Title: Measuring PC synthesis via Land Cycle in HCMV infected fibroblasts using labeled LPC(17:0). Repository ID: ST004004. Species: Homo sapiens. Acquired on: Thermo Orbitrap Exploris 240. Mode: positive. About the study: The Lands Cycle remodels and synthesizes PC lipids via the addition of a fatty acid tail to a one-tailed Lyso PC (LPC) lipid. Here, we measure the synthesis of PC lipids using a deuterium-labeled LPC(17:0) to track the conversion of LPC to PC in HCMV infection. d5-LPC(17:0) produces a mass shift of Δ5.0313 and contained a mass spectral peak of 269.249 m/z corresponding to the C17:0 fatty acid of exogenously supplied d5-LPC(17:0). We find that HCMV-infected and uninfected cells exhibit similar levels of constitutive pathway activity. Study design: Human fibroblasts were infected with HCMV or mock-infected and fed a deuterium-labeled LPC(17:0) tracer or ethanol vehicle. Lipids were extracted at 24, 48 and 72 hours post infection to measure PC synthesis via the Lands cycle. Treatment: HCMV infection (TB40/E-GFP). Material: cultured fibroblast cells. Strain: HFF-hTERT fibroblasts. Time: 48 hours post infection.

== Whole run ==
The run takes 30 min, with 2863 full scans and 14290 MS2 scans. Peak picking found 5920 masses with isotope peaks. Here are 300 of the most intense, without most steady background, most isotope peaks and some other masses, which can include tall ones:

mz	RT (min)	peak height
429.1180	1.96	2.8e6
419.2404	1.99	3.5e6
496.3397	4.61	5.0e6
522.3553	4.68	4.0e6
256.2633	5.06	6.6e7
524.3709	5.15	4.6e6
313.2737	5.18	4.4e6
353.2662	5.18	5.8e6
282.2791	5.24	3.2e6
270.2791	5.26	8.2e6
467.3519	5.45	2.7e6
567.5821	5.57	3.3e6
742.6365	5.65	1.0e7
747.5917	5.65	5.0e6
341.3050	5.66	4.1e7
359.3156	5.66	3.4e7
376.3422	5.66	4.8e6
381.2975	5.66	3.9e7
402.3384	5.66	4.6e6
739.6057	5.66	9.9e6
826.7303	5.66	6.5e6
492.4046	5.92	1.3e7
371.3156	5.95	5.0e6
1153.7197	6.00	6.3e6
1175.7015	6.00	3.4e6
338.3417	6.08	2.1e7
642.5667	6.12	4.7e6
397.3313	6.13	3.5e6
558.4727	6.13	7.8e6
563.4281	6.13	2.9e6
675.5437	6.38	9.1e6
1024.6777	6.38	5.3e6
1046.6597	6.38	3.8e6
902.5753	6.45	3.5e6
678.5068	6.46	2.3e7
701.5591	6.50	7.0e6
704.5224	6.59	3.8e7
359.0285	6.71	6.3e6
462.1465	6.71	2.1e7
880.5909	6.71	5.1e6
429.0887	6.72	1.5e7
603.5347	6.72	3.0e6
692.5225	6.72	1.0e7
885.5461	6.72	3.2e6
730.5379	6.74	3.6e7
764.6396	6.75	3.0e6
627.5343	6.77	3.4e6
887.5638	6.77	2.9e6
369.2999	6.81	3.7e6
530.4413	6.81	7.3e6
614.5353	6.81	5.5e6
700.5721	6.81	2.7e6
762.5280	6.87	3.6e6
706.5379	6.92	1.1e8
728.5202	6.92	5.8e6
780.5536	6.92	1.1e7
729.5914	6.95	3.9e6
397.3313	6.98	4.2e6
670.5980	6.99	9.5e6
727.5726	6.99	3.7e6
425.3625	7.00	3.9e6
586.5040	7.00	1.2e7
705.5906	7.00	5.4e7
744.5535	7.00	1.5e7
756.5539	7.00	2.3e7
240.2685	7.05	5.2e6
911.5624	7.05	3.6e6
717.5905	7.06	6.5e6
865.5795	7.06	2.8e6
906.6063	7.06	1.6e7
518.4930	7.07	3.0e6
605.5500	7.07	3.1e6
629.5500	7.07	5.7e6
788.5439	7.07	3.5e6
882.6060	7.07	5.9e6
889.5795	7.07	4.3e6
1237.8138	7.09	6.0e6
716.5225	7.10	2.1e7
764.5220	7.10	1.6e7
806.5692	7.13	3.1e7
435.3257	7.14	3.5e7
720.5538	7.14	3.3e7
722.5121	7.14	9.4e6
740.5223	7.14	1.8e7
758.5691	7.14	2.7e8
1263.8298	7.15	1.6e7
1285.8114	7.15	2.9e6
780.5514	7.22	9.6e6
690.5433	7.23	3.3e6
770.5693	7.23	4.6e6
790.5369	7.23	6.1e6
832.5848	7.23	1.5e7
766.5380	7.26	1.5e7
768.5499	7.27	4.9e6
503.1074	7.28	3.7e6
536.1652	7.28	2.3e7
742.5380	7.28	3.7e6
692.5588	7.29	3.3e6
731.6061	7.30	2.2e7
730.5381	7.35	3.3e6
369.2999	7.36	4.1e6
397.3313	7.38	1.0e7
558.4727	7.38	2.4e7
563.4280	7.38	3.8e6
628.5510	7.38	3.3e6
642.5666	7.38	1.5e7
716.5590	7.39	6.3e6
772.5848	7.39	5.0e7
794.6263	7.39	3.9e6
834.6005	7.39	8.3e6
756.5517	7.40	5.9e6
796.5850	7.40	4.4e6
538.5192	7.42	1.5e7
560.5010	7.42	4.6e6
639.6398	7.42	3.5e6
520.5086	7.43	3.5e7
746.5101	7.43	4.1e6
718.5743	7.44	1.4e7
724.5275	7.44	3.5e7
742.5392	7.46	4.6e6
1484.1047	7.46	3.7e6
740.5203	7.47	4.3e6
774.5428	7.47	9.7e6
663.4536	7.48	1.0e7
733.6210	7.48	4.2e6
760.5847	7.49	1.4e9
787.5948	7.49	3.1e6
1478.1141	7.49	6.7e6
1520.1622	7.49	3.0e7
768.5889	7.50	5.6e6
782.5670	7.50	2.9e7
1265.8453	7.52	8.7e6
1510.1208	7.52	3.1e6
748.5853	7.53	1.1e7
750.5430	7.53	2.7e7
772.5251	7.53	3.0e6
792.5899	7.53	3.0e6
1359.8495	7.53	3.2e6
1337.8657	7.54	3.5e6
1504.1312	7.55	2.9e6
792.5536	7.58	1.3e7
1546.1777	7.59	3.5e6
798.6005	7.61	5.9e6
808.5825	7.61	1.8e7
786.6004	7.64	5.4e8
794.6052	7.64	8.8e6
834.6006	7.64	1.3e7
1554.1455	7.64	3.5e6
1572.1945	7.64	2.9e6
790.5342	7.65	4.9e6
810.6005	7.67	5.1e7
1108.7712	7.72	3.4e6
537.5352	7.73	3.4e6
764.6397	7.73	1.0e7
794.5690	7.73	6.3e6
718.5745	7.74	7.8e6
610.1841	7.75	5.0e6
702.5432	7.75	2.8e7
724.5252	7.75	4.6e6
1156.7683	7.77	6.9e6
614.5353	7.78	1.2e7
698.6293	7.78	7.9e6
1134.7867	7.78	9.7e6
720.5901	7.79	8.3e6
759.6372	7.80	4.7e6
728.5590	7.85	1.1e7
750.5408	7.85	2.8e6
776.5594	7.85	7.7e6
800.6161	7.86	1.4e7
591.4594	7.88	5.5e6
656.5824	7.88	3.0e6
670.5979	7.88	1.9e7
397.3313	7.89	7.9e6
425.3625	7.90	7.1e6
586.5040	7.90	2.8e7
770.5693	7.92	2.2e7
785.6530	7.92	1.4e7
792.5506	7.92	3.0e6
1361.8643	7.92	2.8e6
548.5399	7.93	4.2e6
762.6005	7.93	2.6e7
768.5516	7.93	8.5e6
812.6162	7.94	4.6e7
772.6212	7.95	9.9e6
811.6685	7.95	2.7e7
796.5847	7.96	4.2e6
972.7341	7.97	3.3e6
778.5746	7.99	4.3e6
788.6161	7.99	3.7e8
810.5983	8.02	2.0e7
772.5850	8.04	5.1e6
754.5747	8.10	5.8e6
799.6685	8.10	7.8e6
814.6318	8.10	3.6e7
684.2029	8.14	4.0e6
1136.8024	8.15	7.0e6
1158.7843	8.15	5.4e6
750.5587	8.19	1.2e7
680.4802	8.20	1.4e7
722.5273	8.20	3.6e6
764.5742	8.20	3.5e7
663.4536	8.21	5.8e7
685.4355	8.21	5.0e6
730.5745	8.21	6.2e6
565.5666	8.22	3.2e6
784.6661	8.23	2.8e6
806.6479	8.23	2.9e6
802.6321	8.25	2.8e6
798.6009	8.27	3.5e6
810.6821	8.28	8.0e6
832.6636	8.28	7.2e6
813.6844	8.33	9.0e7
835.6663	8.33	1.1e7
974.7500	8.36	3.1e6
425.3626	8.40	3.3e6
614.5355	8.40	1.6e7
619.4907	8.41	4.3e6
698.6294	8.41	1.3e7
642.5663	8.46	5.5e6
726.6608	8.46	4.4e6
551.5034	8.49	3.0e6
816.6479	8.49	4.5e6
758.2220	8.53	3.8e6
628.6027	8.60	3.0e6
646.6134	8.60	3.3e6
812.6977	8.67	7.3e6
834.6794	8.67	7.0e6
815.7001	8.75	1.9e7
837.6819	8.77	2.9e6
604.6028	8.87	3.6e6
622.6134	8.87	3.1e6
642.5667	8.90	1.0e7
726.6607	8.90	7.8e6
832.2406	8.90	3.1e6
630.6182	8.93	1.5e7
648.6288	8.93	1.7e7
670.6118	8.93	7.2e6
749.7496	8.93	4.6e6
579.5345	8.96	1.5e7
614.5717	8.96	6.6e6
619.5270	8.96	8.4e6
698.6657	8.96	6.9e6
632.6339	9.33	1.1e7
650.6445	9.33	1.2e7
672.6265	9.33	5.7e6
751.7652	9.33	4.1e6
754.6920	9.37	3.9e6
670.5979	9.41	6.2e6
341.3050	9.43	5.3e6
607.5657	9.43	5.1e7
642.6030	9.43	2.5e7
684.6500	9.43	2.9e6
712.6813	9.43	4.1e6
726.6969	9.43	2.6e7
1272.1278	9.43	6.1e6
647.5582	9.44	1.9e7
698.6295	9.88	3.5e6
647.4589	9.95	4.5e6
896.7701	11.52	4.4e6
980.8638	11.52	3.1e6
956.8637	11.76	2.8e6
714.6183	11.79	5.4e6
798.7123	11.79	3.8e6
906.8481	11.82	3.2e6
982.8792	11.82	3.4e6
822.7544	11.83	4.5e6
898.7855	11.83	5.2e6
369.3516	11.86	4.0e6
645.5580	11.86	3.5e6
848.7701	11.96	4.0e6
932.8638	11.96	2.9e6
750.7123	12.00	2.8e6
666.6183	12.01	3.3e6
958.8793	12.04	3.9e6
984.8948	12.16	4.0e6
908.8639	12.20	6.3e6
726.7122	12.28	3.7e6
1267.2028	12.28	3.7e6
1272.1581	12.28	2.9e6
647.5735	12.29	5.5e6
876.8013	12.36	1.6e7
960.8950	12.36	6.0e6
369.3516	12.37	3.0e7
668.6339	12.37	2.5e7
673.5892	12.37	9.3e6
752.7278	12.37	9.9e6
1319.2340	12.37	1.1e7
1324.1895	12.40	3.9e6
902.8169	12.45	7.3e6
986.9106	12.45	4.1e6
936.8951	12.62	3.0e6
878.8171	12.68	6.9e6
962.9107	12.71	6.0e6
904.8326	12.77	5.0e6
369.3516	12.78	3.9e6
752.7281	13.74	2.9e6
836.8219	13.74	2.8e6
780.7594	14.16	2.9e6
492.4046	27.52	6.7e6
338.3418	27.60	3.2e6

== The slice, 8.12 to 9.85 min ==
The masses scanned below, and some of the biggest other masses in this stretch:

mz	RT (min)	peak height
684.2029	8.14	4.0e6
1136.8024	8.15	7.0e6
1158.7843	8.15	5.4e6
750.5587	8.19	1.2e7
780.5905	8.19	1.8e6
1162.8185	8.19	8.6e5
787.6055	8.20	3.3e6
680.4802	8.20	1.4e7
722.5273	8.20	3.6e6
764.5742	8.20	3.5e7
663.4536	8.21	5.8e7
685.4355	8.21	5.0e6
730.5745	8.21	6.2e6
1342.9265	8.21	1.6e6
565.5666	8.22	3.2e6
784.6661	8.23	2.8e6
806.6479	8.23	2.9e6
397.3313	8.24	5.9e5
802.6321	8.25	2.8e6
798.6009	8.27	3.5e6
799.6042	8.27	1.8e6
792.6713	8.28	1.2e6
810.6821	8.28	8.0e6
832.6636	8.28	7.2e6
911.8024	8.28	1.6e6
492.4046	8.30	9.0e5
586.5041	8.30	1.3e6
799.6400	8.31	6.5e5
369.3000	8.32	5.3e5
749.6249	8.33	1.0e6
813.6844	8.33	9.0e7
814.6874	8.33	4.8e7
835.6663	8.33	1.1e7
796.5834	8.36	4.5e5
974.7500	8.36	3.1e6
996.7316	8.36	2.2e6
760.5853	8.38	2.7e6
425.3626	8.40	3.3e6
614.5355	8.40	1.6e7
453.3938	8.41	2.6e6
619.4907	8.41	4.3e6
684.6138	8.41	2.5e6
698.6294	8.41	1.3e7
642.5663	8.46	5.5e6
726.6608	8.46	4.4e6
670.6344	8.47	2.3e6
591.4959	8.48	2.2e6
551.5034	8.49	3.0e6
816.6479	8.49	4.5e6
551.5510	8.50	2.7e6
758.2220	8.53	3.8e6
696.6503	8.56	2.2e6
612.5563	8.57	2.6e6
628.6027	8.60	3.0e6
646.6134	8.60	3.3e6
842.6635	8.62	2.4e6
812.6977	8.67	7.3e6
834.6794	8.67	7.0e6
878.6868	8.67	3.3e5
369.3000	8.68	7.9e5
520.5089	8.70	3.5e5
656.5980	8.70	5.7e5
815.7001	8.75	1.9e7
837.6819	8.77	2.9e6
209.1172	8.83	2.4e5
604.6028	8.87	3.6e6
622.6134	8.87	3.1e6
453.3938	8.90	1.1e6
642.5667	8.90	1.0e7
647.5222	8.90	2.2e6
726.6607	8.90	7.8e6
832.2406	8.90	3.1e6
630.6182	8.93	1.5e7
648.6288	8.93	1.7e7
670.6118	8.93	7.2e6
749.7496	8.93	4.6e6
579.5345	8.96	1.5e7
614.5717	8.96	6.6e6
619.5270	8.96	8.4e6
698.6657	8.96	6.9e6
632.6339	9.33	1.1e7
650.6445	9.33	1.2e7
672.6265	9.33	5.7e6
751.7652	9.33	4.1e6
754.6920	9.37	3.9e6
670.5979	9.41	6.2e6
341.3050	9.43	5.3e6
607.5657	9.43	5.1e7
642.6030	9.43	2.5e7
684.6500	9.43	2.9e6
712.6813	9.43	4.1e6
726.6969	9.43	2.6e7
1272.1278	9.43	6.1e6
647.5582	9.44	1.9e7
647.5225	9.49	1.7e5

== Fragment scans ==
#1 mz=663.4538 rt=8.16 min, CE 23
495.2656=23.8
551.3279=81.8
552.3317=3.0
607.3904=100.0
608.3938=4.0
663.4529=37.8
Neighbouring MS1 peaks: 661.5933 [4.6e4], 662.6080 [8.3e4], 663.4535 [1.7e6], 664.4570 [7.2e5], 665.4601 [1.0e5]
Likely Tris(2,4-di-tert-butylphenyl)phosphate, CC(C)(C)c1ccc(OP(=O)(Oc2ccc(C(C)(C)C)cc2C(C)(C)C)Oc2ccc(C(C)(C)C)cc2C(C)(C)C)c(C(C)(C)C)c1 (C42H63O4P, [M+H]+). Confidence 0.78. Likely class: Organic phosphoric acids and derivatives.
Possible structures for C42H63O4P [M+H]+ (probability):
  0.78 Tris(2,4-di-tert-butylphenyl)phosphate, CC(C)(C)c1ccc(OP(=O)(Oc2ccc(C(C)(C)C)cc2C(C)(C)C)Oc2ccc(C(C)(C)C)cc2C(C)(C)C)c(C(C)(C)C)c1
  0.22 none of these
Peak assignments:
  663.4529 C42H64O4P+ (precursor)
  607.3904 C38H56O4P+ (C4H8 lost)
  551.3279 C34H48O4P+ (C8H16 lost)
  495.2656 C30H40O4P+ (C12H24 lost)

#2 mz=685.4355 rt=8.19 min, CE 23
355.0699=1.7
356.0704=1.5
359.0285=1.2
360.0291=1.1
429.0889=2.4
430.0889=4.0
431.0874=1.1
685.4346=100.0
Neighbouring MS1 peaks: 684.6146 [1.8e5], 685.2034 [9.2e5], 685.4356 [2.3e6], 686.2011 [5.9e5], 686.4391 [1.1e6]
Elutes with scan 1, and together they fit one molecule, C42H63O4P, as [M+H]+ there and [M+Na]+ here. That would make the ion C42H63NaO4P+.

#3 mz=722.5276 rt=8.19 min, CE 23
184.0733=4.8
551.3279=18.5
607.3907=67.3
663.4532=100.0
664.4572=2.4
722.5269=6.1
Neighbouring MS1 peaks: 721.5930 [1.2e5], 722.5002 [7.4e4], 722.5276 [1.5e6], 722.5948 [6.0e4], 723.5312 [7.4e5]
Neutral losses: C3H9N to 663.4532. Formula candidates: C45H73NO4P+, score 0.30.

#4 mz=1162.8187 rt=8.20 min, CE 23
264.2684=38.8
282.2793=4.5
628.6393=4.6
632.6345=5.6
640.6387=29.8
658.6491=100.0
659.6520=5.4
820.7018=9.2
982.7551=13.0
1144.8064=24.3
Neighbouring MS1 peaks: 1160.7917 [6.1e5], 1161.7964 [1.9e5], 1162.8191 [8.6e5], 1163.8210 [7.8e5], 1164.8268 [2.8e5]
C62H116NO18+; most likely C62H115NO18 as [M+H]+. No structure assigned. Confidence 0.99.
Possible structures for C62H115NO18 [M+H]+ (probability):
  0.16 CCCCCCCCC=CCCCCCCCCCCCCCCCC(=O)NC(COC1OC(CO)C(OC2OC(CO)C(OC3OC(CO)C(O)C(O)C3O)C(O)C2O)C(O)C1O)C(O)C=CCCCCCCCCCCCCC
  0.03 iGb3Cer d18:1/26:1, CCCCCCCCC=CCCCCCCCCCCCCCCCC(=O)NC(COC1OC(CO)C(OC2OC(CO)C(O)C(OC3OC(CO)C(O)C(O)C3O)C2O)C(O)C1O)C(O)C=CCCCCCCCCCCCCC
  0.03 CCCCCC=CCCC=CC(O)C(COC1OC(CO)C(OC2OC(CO)C(OC3OC(CO)C(O)C(O)C3O)C(O)C2O)C(O)C1O)NC(=O)CCCCCCCCCCCCCCCCCCCCCCCCCCCCC
  0.78 none of these
Peak assignments:
  1144.8064 C62H114NO17+ (H2O lost)
  982.7551 C56H104NO12+ (C6H12O6 lost)
  820.7018 C50H94NO7+
  658.6491 C44H84NO2+
  282.2793 C18H36NO+
  264.2684 C18H34N+

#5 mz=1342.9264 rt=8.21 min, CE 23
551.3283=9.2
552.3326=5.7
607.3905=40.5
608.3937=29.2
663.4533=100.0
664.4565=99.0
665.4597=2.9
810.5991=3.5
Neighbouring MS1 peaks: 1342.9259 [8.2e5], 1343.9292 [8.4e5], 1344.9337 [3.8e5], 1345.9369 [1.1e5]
Elutes with scan 1, and together they fit one molecule, C42H63O4P, as [M+H]+ there and [2M+NH4]+ here. The ion is then C84H130NO8P2+.

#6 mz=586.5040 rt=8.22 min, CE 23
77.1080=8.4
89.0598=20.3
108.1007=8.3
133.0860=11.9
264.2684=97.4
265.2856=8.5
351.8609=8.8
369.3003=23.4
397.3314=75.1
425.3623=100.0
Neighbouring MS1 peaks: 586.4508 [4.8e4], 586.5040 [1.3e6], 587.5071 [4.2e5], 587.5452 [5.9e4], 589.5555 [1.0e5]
Composition C34H68NO6+; not identified further. Confidence 1.00. Likely class: Glycerolipids.
Peak assignments:
  425.3623 C26H49O4+ (C8H19NO2 lost)
  397.3314 C24H45O4+ (C10H23NO2 lost)
  369.3003 C22H41O4+
  264.2684 C18H34N+

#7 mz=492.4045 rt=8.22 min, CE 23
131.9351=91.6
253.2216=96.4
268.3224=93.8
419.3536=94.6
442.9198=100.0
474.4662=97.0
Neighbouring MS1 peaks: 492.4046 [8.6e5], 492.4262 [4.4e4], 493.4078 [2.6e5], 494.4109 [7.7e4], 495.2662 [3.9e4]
Ion formula probably C30H54NO4+. This scan alone may not settle the call. Some main peaks are unassigned, so the spectrum may be mixed.

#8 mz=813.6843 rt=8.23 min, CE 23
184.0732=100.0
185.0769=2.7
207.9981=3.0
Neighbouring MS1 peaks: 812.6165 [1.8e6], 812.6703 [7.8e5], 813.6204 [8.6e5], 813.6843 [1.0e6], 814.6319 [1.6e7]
C47H94N2O6P+; most likely C47H93N2O6P as [M+H]+. No structure assigned. Confidence 0.97.
Peak assignments:
  184.0732 C5H15NO4P+

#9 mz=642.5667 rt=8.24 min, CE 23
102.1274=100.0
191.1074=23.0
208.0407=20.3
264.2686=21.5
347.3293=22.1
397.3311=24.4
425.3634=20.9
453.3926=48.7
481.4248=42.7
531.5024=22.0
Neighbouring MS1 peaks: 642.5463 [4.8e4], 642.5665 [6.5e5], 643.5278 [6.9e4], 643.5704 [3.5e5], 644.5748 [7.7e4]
Composition C38H76NO6+; not identified further. Confidence 1.00.
Peak assignments:
  481.4248 C30H57O4+ (C8H19NO2 lost)
  453.3926 C28H53O4+ (C10H23NO2 lost)
  425.3634 C26H49O4+
  397.3311 C24H45O4+
  264.2686 C18H34N+
  191.1074 C12H15O2+

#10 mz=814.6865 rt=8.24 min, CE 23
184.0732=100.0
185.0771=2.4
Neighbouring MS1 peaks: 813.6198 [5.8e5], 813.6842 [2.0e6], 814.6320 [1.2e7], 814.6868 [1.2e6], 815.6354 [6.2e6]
Probably SM 42:2;O2, C47H93N2O6P, as [M+H]+. The selected precursor is its M+1 isotope peak. Confidence 0.84. The spectrum may be mixed.

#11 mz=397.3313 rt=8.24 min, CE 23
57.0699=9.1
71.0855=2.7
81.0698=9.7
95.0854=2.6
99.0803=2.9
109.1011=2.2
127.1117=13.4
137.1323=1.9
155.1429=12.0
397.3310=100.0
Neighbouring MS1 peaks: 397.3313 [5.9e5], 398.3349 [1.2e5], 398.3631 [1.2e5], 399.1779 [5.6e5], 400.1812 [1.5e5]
Composition C24H45O4+; not identified further. May be an in-source fragment. Confidence 0.99.
Peak assignments:
  397.3310 C24H45O4+ (precursor)
  155.1429 C10H19O+
  137.1323 C10H17+
  127.1117 C8H15O+
  109.1011 C8H13+
  99.0803 C6H11O+
  95.0854 C7H11+
  81.0698 C6H9+
  71.0855 C5H11+
  57.0699 C4H9+

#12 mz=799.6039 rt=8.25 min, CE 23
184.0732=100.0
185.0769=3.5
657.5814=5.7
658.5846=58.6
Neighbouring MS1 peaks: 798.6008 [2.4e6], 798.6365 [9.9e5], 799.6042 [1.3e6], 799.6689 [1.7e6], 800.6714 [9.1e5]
Composition C45H85NO8P+; not identified further. Confidence 0.94. Likely class: Glycerophospholipids. The selected precursor is its M+1 isotope peak. The spectrum may be mixed.

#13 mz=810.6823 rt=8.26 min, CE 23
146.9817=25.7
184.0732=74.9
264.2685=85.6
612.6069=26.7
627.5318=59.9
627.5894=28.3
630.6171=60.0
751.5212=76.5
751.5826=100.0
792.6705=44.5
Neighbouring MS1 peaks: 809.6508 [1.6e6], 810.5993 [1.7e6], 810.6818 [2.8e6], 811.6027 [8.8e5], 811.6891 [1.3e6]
[M+H]+ of HexCer 18:1;O2/24:1, C48H91NO8 (rule-based lipid annotation).
Peak assignments:
  792.6705 C48H90NO7+ (H2O lost)
  630.6171 C42H80NO2+ (C6H12O6 lost)
  612.6069 C42H78NO+ (C6H14O7 lost)
  264.2685 C18H34N+

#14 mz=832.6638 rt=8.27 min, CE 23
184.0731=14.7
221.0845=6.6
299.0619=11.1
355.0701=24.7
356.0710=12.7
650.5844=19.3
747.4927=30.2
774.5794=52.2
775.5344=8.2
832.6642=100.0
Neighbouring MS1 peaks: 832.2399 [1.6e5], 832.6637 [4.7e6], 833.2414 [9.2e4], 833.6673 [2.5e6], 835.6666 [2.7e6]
Comes out with scan 13, and together they fit one molecule, C48H91NO8, as [M+H]+ there and [M+Na]+ here. That would make the ion C48H91NNaO8+.

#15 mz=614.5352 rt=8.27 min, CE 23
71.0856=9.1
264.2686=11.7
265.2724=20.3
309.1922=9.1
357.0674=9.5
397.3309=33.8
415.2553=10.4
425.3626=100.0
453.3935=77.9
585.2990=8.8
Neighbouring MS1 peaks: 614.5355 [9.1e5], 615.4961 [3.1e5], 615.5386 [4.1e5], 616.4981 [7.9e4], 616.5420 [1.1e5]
Ion formula probably C36H72NO6+.
Peak assignments:
  453.3935 C28H53O4+ (C8H19NO2 lost)
  425.3626 C26H49O4+ (C10H23NO2 lost)
  397.3309 C24H45O4+
  264.2686 C18H34N+
  71.0856 C5H11+

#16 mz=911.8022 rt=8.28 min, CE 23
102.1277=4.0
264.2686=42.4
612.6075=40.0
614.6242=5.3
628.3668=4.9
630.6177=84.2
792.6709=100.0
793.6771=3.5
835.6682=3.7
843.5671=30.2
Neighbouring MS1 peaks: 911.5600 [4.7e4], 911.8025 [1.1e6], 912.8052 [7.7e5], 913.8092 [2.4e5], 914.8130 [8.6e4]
Ion formula probably C54H107N2O8+.

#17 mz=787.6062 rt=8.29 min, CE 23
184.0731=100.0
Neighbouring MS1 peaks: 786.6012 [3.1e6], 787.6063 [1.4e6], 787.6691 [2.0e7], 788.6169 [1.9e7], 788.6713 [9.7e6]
Ion formula probably C44H85NO8P+. The selected precursor is its M+1 isotope peak. Confidence 0.72. The spectrum may be mixed.

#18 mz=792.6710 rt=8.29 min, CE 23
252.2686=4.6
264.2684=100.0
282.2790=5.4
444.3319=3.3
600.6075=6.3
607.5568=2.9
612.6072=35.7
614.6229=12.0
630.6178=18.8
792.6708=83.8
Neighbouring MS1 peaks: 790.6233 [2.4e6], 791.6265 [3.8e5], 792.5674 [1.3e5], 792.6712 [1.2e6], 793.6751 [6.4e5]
Comes out with scan 13, and the two masses fit one molecule, C48H91NO8, as [M+H]+ there and [M+H-H2O]+ here. Probably HexCer 42:2;O2, C48H91NO8, as [M+H-H2O]+. Confidence 0.80.
Peak assignments:
  792.6708 C48H90NO7+ (precursor)
  630.6178 C42H80NO2+ (C6H10O5 lost)
  614.6229 C42H80NO+ (C6H10O6 lost)
  612.6072 C42H78NO+ (C6H12O6 lost)
  600.6075 C41H78NO+ (C7H12O6 lost)
  282.2790 C18H36NO+
  264.2684 C18H34N+
  252.2686 C17H34N+

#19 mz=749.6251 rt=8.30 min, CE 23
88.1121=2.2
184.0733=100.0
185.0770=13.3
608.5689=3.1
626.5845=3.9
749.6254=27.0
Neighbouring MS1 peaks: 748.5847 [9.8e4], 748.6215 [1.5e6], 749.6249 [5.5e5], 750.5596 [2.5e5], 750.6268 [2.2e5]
[M+H]+ of PC O-34:0, C42H86NO7P. The selected precursor is its M+1 isotope peak. Confidence 0.92.

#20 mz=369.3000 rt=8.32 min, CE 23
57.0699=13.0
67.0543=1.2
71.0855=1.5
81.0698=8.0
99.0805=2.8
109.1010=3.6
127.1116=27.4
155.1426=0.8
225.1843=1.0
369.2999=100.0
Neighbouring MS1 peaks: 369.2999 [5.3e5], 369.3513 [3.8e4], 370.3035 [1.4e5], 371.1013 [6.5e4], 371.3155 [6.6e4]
Composition C22H41O4+; not identified further. May be an in-source fragment. Confidence 1.00.
Peak assignments:
  369.2999 C22H41O4+ (precursor)
  127.1116 C8H15O+
  109.1010 C8H13+
  99.0805 C6H11O+
  81.0698 C6H9+
  71.0855 C5H11+
  67.0543 C5H7+
  57.0699 C4H9+

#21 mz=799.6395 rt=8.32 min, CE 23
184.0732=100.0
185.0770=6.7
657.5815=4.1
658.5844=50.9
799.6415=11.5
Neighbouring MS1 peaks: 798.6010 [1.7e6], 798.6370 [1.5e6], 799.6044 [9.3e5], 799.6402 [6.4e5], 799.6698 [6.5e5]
[M+H]+ of PC O-38:3, C46H88NO7P. The selected precursor is its M+1 isotope peak. Confidence 0.92. The spectrum may be mixed.

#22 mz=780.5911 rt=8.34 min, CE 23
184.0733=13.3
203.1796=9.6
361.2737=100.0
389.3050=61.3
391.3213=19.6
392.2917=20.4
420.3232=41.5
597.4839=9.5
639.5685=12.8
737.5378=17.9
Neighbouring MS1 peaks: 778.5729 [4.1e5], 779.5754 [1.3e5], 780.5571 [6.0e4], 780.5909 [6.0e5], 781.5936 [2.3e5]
Composition C45H83NO7P+; not identified further. Confidence 0.94. Likely class: Glycerophospholipids.
Peak assignments:
  597.4839 C32H70O7P+ (C13H13N lost)
  420.3232 C22H47NO4P+
  392.2917 C20H43NO4P+
  391.3213 C25H43O3+
  389.3050 C25H41O3+
  361.2737 C23H37O3+
  203.1796 C15H23+
  184.0733 C5H15NO4P+

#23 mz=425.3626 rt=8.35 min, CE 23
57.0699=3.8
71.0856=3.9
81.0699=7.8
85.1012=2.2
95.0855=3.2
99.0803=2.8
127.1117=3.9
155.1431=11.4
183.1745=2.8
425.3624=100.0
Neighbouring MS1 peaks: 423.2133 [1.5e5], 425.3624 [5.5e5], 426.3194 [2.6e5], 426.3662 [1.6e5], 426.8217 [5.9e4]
Elutes with scan 15, which has this ion among its fragments, so it may be a piece formed before the scan. From this scan alone: Composition C26H49O4+; not identified further. May be an in-source fragment. Confidence 1.00.
Peak assignments:
  425.3624 C26H49O4+ (precursor)
  183.1745 C12H23O+
  155.1431 C10H19O+
  127.1117 C8H15O+
  99.0803 C6H11O+
  95.0855 C7H11+
  85.1012 C6H13+
  81.0699 C6H9+
  71.0856 C5H11+
  57.0699 C4H9+

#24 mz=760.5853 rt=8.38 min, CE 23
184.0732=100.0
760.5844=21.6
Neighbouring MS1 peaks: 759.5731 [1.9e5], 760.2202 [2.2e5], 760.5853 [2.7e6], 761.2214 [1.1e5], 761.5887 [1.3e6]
C42H83NO8P+; most likely C42H82NO8P as [M+H]+. No structure assigned. Confidence 0.93. Likely class: Glycerophospholipids.
Peak assignments:
  760.5844 C42H83NO8P+ (precursor)
  184.0732 C5H15NO4P+

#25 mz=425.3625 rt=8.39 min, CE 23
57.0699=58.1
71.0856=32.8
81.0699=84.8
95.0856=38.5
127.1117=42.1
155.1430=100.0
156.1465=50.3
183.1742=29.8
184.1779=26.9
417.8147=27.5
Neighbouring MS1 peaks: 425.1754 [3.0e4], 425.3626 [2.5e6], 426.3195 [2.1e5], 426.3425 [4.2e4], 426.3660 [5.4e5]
Comes out with scan 15, whose fragments include this mass, so it may be a piece formed before the scan. From this scan alone: Composition C26H49O4+; not identified further. May be an in-source fragment. Confidence 1.00.
Peak assignments:
  183.1742 C12H23O+
  155.1430 C10H19O+
  127.1117 C8H15O+
  95.0856 C7H11+
  81.0699 C6H9+
  71.0856 C5H11+
  57.0699 C4H9+

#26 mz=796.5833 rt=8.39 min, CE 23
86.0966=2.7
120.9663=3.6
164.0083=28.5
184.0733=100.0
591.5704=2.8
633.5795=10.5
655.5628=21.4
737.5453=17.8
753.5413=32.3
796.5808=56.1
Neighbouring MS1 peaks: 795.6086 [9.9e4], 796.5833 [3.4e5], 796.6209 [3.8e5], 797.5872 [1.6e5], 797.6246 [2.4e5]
Ion formula probably C45H83NO8P+. Confidence 0.51. The spectrum may be mixed.
Peak assignments:
  796.5808 C45H83NO8P+ (precursor)
  753.5413 C43H78O8P+ (C2H5N lost)
  184.0733 C5H15NO4P+

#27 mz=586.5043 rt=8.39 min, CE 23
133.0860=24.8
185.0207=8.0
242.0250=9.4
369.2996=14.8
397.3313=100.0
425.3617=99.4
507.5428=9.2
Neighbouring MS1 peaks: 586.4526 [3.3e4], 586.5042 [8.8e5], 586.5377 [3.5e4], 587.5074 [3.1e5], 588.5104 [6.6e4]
C34H68NO6+; most likely C34H64O6 as [M+NH4]+. No structure assigned. Confidence 0.98. Likely class: Glycerolipids.
Peak assignments:
  425.3617 C26H49O4+ (C8H19NO2 lost)
  397.3313 C24H45O4+ (C10H23NO2 lost)
  369.2996 C22H41O4+

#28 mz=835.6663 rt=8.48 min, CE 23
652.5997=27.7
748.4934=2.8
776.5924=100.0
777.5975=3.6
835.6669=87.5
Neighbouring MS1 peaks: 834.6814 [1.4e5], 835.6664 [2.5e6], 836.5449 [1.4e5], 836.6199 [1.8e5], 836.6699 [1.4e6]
This mass peaks at the same time as that of scan 8, and the two masses fit one molecule, C47H93N2O6P, as [M+H]+ there and [M+Na]+ here. [M+Na]+ of SM 42:2;O2, C47H93N2O6P. Confidence 0.95.
Peak assignments:
  835.6669 C47H93N2NaO6P+ (precursor)
  776.5924 C44H84NNaO6P+ (C3H9N lost)
  652.5997 C42H79NNaO2+ (C5H14NO4P lost)

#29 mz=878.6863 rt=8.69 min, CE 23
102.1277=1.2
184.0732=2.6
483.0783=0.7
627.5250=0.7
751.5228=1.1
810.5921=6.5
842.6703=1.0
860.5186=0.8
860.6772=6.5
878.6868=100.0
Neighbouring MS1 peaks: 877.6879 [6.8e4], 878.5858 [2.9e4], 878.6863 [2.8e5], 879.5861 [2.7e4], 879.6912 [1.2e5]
Neutral losses: H2O to 860.6772.

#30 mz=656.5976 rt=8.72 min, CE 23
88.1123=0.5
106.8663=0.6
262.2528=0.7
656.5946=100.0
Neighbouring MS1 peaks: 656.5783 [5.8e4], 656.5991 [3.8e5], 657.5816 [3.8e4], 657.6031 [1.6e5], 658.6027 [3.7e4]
Probably Cer 41:2;O2, C41H79NO3, as [M+Na]+. This ion alone may not settle the call. Confidence 0.76.
Peak assignments:
  656.5946 C41H79NNaO3+ (precursor)
  262.2528 C18H32N+
  88.1123 C5H14N+

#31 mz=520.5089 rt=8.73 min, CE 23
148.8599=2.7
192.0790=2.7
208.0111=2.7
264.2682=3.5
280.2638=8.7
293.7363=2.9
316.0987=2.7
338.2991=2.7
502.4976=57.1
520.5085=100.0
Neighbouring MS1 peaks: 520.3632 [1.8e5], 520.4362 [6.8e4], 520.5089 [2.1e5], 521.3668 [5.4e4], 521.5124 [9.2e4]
Ion formula probably C34H66NO2+. This scan alone may not settle the call. Confidence 0.86. The spectrum may be mixed.
Peak assignments:
  520.5085 C34H66NO2+ (precursor)
  502.4976 C34H64NO+ (H2O lost)
  280.2638 C18H34NO+
  264.2682 C18H34N+

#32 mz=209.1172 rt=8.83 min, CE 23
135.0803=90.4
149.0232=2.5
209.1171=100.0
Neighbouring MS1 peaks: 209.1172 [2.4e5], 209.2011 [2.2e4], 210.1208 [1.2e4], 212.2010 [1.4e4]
Composition C12H17O3+; not identified further. Confidence 0.96.
Peak assignments:
  209.1171 C12H17O3+ (precursor)
  135.0803 C9H11O+ (C3H6O2 lost)

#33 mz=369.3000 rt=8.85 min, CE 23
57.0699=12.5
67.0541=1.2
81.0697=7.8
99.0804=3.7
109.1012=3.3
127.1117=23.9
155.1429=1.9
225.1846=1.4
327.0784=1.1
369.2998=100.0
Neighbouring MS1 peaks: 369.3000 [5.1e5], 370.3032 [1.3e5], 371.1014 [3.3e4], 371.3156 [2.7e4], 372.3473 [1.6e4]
Composition C22H41O4+; not identified further. May be an in-source fragment. Confidence 1.00.
Peak assignments:
  369.2998 C22H41O4+ (precursor)
  225.1846 C14H25O2+ (C8H16O2 lost)
  155.1429 C10H19O+
  127.1117 C8H15O+
  109.1012 C8H13+
  99.0804 C6H11O+
  81.0697 C6H9+
  67.0541 C5H7+
  57.0699 C4H9+

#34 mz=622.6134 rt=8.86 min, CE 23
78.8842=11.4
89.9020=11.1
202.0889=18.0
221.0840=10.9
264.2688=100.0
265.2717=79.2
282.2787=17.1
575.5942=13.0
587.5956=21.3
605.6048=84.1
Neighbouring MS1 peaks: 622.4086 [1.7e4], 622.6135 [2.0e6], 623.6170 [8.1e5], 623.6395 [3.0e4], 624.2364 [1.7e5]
Lipid: Cer 18:1;O2/22:0 (C40H79NO3, [M+H]+).
Peak assignments:
  282.2787 C18H36NO+
  264.2688 C18H34N+

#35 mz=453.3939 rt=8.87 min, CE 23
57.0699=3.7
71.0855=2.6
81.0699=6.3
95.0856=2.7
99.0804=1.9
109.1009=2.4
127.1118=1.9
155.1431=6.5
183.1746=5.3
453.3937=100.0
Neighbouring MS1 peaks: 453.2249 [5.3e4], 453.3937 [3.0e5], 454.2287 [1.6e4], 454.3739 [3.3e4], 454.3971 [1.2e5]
Composition C28H53O4+; not identified further. Confidence 0.94.
Peak assignments:
  453.3937 C28H53O4+ (precursor)
  183.1746 C12H23O+
  155.1431 C10H19O+
  127.1118 C8H15O+
  109.1009 C8H13+
  99.0804 C6H11O+
  95.0856 C7H11+
  81.0699 C6H9+
  71.0855 C5H11+
  57.0699 C4H9+

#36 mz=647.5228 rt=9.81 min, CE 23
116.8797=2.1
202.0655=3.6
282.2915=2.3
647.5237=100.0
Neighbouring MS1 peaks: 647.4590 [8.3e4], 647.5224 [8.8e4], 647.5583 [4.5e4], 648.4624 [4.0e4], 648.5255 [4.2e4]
Ion formula probably C38H72NaO6+. This ion alone may not settle the call. The spectrum may be mixed.

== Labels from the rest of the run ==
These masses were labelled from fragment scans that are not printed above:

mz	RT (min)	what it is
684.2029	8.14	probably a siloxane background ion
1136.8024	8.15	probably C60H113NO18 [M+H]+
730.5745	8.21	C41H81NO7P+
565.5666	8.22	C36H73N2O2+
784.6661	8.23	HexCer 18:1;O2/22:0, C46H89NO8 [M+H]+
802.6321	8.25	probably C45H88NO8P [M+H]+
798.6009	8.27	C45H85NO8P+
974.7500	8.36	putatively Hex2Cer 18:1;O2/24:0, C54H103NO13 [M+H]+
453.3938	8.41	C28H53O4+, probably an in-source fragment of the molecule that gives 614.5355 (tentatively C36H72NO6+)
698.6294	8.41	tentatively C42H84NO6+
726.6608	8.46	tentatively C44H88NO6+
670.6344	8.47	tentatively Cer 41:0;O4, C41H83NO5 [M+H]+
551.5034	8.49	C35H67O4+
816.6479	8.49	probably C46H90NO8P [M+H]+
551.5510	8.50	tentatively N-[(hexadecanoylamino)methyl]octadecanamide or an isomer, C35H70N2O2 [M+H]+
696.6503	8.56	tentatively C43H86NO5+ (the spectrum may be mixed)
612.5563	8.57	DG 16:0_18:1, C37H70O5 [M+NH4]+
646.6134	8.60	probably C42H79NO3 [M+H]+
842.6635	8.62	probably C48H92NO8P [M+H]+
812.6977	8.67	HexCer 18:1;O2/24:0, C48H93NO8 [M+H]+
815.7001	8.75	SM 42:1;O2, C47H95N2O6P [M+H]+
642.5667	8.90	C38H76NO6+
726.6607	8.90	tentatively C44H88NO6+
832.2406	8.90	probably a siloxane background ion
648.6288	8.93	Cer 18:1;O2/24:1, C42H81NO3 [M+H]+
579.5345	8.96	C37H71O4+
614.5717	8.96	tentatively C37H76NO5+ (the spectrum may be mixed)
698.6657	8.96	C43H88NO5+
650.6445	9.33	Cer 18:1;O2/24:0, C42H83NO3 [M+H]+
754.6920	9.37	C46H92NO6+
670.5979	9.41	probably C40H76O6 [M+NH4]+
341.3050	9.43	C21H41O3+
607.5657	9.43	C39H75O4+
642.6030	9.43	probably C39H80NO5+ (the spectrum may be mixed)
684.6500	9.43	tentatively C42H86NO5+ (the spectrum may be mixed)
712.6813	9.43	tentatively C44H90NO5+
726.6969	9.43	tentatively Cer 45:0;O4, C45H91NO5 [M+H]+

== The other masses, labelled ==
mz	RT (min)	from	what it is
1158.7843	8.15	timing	probably [M+Na]+ of the molecule that gives 1136.8024 (C60H113NO18)
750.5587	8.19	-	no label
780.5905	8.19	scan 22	C45H83NO7P+
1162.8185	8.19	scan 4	probably C62H115NO18 [M+H]+
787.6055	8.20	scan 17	perhaps an isotope peak of C44H85NO8P+
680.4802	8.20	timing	probably [M+NH4]+ of the molecule that gives 663.4536 (likely Tris(2,4-di-tert-butylphenyl)phosphate), usually a lab contaminant
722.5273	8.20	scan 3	no label
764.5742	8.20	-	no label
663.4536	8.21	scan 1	likely Tris(2,4-di-tert-butylphenyl)phosphate, C42H63O4P [M+H]+, usually a lab contaminant
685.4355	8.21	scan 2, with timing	probably [M+Na]+ of the molecule that gives 663.4536 (likely Tris(2,4-di-tert-butylphenyl)phosphate), usually a lab contaminant
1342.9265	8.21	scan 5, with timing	probably [2M+NH4]+ of the molecule that gives 663.4536 (likely Tris(2,4-di-tert-butylphenyl)phosphate), usually a lab contaminant
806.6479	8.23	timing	probably [M+Na]+ of the molecule that gives 784.6661 (HexCer 18:1;O2/22:0)
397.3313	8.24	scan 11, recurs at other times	C24H45O4+ (perhaps background, or a peak's tail)
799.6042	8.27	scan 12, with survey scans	probably an isotope peak of 798.6009
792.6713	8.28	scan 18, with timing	probably [M+H-H2O]+ of the molecule that gives 810.6821 (HexCer 18:1;O2/24:1)
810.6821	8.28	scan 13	HexCer 18:1;O2/24:1, C48H91NO8 [M+H]+
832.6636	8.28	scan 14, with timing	probably [M+Na]+ of the molecule that gives 810.6821 (HexCer 18:1;O2/24:1)
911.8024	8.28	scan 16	tentatively C54H107N2O8+
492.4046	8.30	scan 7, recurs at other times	tentatively C30H54NO4+ (the spectrum may be mixed) (perhaps background, or a peak's tail)
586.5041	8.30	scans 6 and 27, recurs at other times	probably C34H64O6 [M+NH4]+ (perhaps background, or a peak's tail)
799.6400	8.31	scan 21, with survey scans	probably an isotope peak of 798.6367
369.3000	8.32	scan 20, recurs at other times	C22H41O4+ (perhaps background, or a peak's tail)
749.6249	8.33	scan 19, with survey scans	probably an isotope peak of 748.6216
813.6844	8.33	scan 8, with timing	probably [M+H]+ of the molecule that gives 835.6663 (SM 42:2;O2)
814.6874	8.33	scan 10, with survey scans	probably an isotope peak of 813.6844
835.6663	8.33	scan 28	SM 42:2;O2, C47H93N2O6P [M+Na]+
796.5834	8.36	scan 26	tentatively C45H83NO8P+ (the spectrum may be mixed)
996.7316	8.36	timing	probably [M+Na]+ of the molecule that gives 974.7500 (putatively Hex2Cer 18:1;O2/24:0)
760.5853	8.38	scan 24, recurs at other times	probably C42H82NO8P [M+H]+ (perhaps background, or a peak's tail)
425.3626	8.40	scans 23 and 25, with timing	C26H49O4+, probably an in-source fragment of the molecule that gives 614.5355 (tentatively C36H72NO6+)
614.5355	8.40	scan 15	tentatively C36H72NO6+
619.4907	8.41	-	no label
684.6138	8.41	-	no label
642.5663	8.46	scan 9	C38H76NO6+
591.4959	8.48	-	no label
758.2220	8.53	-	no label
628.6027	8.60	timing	probably [M+H-H2O]+ of the molecule that gives 646.6134 (C42H79NO3)
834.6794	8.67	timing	probably [M+Na]+ of the molecule that gives 812.6977 (HexCer 18:1;O2/24:0)
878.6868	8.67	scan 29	no label
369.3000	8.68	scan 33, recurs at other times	C22H41O4+ (perhaps background, or a peak's tail)
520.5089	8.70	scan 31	tentatively C34H66NO2+ (the spectrum may be mixed)
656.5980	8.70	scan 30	likely Cer 41:2;O2, C41H79NO3 [M+Na]+
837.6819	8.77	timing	probably [M+Na]+ of the molecule that gives 815.7001 (SM 42:1;O2)
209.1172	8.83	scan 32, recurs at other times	C12H17O3+ (perhaps background, or a peak's tail)
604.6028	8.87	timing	probably [M+H-H2O]+ of the molecule that gives 622.6134 (Cer 18:1;O2/22:0)
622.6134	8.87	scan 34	Cer 18:1;O2/22:0, C40H79NO3 [M+H]+
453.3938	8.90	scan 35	C28H53O4+
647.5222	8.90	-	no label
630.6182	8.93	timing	probably [M+H-H2O]+ of the molecule that gives 648.6288 (Cer 18:1;O2/24:1)
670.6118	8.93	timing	probably [M+Na]+ of the molecule that gives 648.6288 (Cer 18:1;O2/24:1)
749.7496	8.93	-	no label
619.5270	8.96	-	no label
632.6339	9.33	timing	probably [M+H-H2O]+ of the molecule that gives 650.6445 (Cer 18:1;O2/24:0)
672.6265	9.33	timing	probably [M+Na]+ of the molecule that gives 650.6445 (Cer 18:1;O2/24:0)
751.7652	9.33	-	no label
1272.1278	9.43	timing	probably [2M+Na]+ of the molecule that gives 642.6030 (C39H76O5)
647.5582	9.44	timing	probably [M+Na]+ of the molecule that gives 642.6030 (C39H76O5)
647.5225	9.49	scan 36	tentatively C38H72NaO6+ (the spectrum may be mixed)

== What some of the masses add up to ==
- At 8.15 min, 2 masses probably come from one molecule, C60H113NO18: 1136.8024 [M+H]+ and 1158.7843 [M+Na]+.
- At 8.21 min, 4 masses probably come from one molecule, likely Tris(2,4-di-tert-butylphenyl)phosphate (C42H63O4P), usually a lab contaminant: 663.4536 [M+H]+, 685.4355 [M+Na]+, 680.4802 [M+NH4]+ and 1342.9265 [2M+NH4]+.
- At 8.23 min, 2 masses probably come from one molecule, HexCer 18:1;O2/22:0 (C46H89NO8): 784.6661 [M+H]+ and 806.6479 [M+Na]+.
- At 8.28 min, 3 masses probably come from one molecule, HexCer 18:1;O2/24:1 (C48H91NO8): 810.6821 [M+H]+, 832.6636 [M+Na]+ and 792.6713 [M+H-H2O]+.
- At 8.33 min, 2 masses probably come from one molecule, SM 42:2;O2 (C47H93N2O6P): 835.6663 [M+Na]+ and 813.6844 [M+H]+.
- At 8.36 min, 2 masses probably come from one molecule, putatively Hex2Cer 18:1;O2/24:0 (C54H103NO13): 974.7500 [M+H]+ and 996.7316 [M+Na]+.
- At 8.60 min, 2 masses probably come from one molecule, C42H79NO3: 646.6134 [M+H]+ and 628.6027 [M+H-H2O]+.
- At 8.67 min, 2 masses probably come from one molecule, HexCer 18:1;O2/24:0 (C48H93NO8): 812.6977 [M+H]+ and 834.6794 [M+Na]+.
- At 8.75 min, 2 masses probably come from one molecule, SM 42:1;O2 (C47H95N2O6P): 815.7001 [M+H]+ and 837.6819 [M+Na]+.
- At 8.87 min, 2 masses probably come from one molecule, Cer 18:1;O2/22:0 (C40H79NO3): 622.6134 [M+H]+ and 604.6028 [M+H-H2O]+.
- At 8.93 min, 3 masses probably come from one molecule, Cer 18:1;O2/24:1 (C42H81NO3): 648.6288 [M+H]+, 670.6118 [M+Na]+ and 630.6182 [M+H-H2O]+.
- At 9.33 min, 3 masses probably come from one molecule, Cer 18:1;O2/24:0 (C42H83NO3): 650.6445 [M+H]+, 672.6265 [M+Na]+ and 632.6339 [M+H-H2O]+.
- At 9.43 min, 3 masses probably come from one molecule, C39H76O5: 642.6030 [M+NH4]+, 647.5582 [M+Na]+ and 1272.1278 [2M+Na]+.